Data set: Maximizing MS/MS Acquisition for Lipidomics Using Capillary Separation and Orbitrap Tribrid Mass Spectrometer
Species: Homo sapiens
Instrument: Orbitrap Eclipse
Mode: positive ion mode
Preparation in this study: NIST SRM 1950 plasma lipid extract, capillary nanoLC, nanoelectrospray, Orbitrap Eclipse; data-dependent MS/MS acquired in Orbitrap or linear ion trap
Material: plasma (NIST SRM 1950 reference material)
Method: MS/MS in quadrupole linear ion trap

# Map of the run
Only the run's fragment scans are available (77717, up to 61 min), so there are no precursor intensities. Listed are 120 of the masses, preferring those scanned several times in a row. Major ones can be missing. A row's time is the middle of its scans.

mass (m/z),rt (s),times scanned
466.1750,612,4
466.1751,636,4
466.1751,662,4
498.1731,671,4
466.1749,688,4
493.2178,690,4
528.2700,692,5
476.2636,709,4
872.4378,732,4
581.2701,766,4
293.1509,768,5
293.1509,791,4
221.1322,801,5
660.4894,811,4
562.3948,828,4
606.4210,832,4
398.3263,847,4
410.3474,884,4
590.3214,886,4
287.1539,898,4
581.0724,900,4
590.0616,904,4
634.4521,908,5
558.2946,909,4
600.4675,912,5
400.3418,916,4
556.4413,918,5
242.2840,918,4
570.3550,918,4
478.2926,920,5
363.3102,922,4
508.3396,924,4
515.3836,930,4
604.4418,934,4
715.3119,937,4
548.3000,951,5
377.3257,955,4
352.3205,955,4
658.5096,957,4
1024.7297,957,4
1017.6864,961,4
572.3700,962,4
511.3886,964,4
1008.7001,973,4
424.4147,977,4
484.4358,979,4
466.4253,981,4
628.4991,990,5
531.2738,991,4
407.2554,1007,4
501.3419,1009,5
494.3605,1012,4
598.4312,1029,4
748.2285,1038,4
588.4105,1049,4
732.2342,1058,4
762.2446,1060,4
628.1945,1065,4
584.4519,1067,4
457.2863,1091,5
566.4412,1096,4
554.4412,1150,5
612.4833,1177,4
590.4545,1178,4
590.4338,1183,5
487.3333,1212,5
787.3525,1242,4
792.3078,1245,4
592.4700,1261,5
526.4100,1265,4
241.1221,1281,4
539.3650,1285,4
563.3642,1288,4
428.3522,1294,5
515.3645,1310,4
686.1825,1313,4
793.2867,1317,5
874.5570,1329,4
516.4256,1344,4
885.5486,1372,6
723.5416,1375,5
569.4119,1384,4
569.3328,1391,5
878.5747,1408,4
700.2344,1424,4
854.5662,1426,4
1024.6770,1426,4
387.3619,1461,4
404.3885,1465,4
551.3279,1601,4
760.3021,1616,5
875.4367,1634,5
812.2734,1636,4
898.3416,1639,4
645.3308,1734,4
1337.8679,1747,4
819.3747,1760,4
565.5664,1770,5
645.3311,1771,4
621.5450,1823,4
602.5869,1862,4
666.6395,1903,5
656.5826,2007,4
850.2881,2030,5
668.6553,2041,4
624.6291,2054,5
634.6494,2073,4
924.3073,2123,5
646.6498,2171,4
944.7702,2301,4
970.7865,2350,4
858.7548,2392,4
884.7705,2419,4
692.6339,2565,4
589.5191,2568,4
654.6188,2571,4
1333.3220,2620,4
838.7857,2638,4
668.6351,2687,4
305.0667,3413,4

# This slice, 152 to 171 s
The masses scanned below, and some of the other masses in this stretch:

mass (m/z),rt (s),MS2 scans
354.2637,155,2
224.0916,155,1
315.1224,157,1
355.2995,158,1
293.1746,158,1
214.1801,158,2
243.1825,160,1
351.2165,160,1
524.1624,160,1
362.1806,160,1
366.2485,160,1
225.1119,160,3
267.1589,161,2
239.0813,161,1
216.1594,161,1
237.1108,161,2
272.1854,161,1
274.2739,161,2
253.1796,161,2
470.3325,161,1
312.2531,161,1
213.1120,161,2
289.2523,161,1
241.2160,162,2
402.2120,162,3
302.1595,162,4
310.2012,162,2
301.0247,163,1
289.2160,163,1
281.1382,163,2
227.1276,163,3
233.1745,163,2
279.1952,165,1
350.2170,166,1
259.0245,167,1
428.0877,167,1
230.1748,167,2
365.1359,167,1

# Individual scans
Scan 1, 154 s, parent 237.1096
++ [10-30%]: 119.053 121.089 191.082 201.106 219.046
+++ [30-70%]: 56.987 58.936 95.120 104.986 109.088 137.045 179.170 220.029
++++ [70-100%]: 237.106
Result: No annotation.

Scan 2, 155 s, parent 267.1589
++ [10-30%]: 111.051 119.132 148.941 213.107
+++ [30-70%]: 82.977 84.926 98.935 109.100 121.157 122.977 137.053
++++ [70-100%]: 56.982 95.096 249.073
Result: Tentative composition C15H23O4+. This scan alone may not settle the call. Much of the strong signal is not assigned to this ion.

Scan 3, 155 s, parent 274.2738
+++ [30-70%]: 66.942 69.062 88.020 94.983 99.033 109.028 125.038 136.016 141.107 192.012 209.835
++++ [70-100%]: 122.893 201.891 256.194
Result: Tentative composition C16H36NO2+.

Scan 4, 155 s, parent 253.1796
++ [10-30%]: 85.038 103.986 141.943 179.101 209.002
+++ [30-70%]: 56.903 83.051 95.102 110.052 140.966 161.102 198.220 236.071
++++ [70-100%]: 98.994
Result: Tentative composition C15H25O3+. This scan alone may not settle the call. Much of the strong signal is not assigned to this ion.

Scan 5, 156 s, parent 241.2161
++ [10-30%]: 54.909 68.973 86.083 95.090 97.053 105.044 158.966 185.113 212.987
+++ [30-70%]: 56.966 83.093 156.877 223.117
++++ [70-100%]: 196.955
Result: Tentative composition C15H29O2+. Much of the strong signal is not assigned to this ion.

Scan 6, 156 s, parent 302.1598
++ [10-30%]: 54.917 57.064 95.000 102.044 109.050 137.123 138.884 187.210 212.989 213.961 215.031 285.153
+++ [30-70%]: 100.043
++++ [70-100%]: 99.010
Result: Composition C14H24NO6+; not identified further. This scan alone may not settle the call. Much of the strong signal is not assigned to this ion.

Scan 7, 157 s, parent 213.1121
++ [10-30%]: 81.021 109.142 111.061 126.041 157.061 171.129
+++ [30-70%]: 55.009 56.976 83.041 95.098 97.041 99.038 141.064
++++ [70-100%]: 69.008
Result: Not annotated.

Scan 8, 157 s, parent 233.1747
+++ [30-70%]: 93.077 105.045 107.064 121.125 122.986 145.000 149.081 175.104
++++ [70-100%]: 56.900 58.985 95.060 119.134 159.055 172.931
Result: Tentative composition C12H25O4+. Much of the strong signal is not assigned to this ion.

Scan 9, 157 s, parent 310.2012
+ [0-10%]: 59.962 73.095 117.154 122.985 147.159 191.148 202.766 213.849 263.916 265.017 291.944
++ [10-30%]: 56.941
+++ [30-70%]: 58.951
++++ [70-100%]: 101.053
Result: Tentative composition C17H28NO4+. Much of the strong signal is not assigned to this ion.

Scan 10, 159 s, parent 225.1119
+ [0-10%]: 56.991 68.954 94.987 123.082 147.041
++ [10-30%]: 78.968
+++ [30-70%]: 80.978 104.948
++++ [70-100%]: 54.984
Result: Composition C12H17O4+; not identified further. This scan alone may not settle the call. Much of the strong signal is not assigned to this ion.

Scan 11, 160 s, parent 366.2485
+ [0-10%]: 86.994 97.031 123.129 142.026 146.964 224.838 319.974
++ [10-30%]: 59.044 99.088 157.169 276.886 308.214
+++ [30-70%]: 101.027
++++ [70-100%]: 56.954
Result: Unassigned.

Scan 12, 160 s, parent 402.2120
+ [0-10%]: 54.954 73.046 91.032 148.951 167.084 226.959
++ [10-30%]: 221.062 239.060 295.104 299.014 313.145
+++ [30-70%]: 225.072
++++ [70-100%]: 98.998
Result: Reads as siloxane background ion. This scan alone may not settle the call.

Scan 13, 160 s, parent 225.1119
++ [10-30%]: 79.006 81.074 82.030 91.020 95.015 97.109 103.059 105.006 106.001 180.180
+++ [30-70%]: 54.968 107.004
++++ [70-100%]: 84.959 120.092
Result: Composition C12H17O4+; not identified further. This scan alone may not settle the call. Much of the strong signal is not assigned to this ion.

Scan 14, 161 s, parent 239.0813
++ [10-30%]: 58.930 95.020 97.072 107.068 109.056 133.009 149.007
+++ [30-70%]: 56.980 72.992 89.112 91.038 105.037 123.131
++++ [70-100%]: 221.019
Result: Not annotated.

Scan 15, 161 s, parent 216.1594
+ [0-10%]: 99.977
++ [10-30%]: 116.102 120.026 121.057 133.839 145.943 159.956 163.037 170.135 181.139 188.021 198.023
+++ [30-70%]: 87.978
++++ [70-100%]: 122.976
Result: Tentative composition C11H22NO3+. Much of the strong signal is not assigned to this ion.

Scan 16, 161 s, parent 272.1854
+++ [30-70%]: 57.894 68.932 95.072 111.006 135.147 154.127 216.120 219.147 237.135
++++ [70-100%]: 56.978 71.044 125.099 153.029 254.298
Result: No confident match or formula.

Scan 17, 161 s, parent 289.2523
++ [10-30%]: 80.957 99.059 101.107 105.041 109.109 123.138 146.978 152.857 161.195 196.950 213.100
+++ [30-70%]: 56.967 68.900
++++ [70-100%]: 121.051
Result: Unknown.

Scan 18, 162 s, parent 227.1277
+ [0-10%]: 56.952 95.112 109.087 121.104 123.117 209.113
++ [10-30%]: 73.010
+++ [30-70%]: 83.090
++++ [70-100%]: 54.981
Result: Composition C12H19O4+; not identified further. This scan alone may not settle the call. Much of the strong signal is not assigned to this ion.

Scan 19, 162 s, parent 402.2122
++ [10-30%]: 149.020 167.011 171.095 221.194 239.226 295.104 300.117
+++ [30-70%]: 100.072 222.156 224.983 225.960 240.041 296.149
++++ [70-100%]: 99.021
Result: Reads as siloxane background ion. This scan alone may not settle the call.

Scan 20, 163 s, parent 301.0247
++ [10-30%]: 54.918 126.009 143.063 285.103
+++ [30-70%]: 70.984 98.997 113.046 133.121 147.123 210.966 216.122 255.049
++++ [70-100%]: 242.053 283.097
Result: Unknown.

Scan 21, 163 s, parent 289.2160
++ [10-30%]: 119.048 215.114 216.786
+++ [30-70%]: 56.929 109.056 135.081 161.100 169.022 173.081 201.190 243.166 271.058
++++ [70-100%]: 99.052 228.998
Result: Tentative composition C19H29O2+. Much of the strong signal is not assigned to this ion.

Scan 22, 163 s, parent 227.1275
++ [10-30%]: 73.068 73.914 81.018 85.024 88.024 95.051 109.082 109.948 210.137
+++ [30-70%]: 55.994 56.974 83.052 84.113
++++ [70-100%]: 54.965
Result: Composition C12H19O4+; not identified further. This scan alone may not settle the call. Much of the strong signal is not assigned to this ion.

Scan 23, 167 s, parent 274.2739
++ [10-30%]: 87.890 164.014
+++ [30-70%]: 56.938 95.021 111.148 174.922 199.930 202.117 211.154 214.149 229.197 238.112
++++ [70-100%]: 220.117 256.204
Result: Tentative composition C16H36NO2+.

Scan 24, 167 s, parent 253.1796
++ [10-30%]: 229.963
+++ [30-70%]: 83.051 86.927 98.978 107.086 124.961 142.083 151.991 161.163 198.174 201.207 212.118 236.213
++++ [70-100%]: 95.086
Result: Tentative composition C15H25O3+. Much of the strong signal is not assigned to this ion.

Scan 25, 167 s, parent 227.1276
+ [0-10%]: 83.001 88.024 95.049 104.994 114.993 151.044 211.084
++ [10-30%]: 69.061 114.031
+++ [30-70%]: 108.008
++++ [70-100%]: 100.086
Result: Composition C12H19O4+; not identified further. This scan alone may not settle the call. Much of the strong signal is not assigned to this ion.

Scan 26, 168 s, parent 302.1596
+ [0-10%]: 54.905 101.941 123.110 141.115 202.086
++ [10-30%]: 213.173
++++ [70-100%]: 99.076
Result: Composition C14H24NO6+; not identified further. This scan alone may not settle the call. Much of the strong signal is not assigned to this ion.

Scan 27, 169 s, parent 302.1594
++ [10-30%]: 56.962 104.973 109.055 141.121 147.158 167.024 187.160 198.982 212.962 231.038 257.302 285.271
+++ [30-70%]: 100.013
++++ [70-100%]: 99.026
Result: Composition C14H24NO6+; not identified further. This scan alone may not settle the call. Much of the strong signal is not assigned to this ion.

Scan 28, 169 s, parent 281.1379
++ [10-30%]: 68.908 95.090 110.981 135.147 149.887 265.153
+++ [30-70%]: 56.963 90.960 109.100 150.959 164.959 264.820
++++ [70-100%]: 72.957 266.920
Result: Tentative composition C15H21O5+. This spectrum alone may not be enough to confirm it. Much of the strong signal is not assigned to this ion.

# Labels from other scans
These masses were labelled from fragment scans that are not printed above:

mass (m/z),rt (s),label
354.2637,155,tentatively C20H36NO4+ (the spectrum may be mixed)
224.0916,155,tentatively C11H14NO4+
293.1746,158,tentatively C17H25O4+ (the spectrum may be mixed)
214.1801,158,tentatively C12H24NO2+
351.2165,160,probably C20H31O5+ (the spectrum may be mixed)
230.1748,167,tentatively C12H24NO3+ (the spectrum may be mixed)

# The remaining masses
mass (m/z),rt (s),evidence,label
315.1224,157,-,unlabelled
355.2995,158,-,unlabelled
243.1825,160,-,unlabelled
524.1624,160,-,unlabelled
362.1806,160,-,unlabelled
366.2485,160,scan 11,unlabelled
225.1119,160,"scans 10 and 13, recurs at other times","probably C12H17O4+ (the spectrum may be mixed) (perhaps background, or a peak's tail)"
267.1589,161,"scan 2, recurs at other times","tentatively C15H23O4+ (the spectrum may be mixed) (perhaps background, or a peak's tail)"
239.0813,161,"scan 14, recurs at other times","unlabelled (perhaps background, or a peak's tail)"
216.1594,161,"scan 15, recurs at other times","tentatively C11H22NO3+ (the spectrum may be mixed) (perhaps background, or a peak's tail)"
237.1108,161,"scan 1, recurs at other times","unlabelled (perhaps background, or a peak's tail)"
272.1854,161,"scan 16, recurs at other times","unlabelled (perhaps background, or a peak's tail)"
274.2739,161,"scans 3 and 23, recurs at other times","tentatively C16H36NO2+ (perhaps background, or a peak's tail)"
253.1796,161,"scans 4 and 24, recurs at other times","tentatively C15H25O3+ (the spectrum may be mixed) (perhaps background, or a peak's tail)"
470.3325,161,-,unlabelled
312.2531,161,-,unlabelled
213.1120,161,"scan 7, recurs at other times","unlabelled (perhaps background, or a peak's tail)"
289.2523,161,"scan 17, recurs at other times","unlabelled (perhaps background, or a peak's tail)"
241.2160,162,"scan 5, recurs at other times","tentatively C15H29O2+ (the spectrum may be mixed) (perhaps background, or a peak's tail)"
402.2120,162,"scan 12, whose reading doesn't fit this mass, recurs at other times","unlabelled (perhaps background, or a peak's tail)"
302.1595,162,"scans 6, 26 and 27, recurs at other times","probably C14H24NO6+ (the spectrum may be mixed) (perhaps background, or a peak's tail)"
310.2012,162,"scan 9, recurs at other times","tentatively C17H28NO4+ (the spectrum may be mixed) (perhaps background, or a peak's tail)"
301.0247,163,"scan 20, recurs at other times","unlabelled (perhaps background, or a peak's tail)"
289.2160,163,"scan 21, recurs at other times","tentatively C19H29O2+ (the spectrum may be mixed) (perhaps background, or a peak's tail)"
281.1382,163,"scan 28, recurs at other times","tentatively C15H21O5+ (the spectrum may be mixed) (perhaps background, or a peak's tail)"
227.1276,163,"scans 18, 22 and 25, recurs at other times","probably C12H19O4+ (the spectrum may be mixed) (perhaps background, or a peak's tail)"
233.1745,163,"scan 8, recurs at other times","tentatively C12H25O4+ (the spectrum may be mixed) (perhaps background, or a peak's tail)"
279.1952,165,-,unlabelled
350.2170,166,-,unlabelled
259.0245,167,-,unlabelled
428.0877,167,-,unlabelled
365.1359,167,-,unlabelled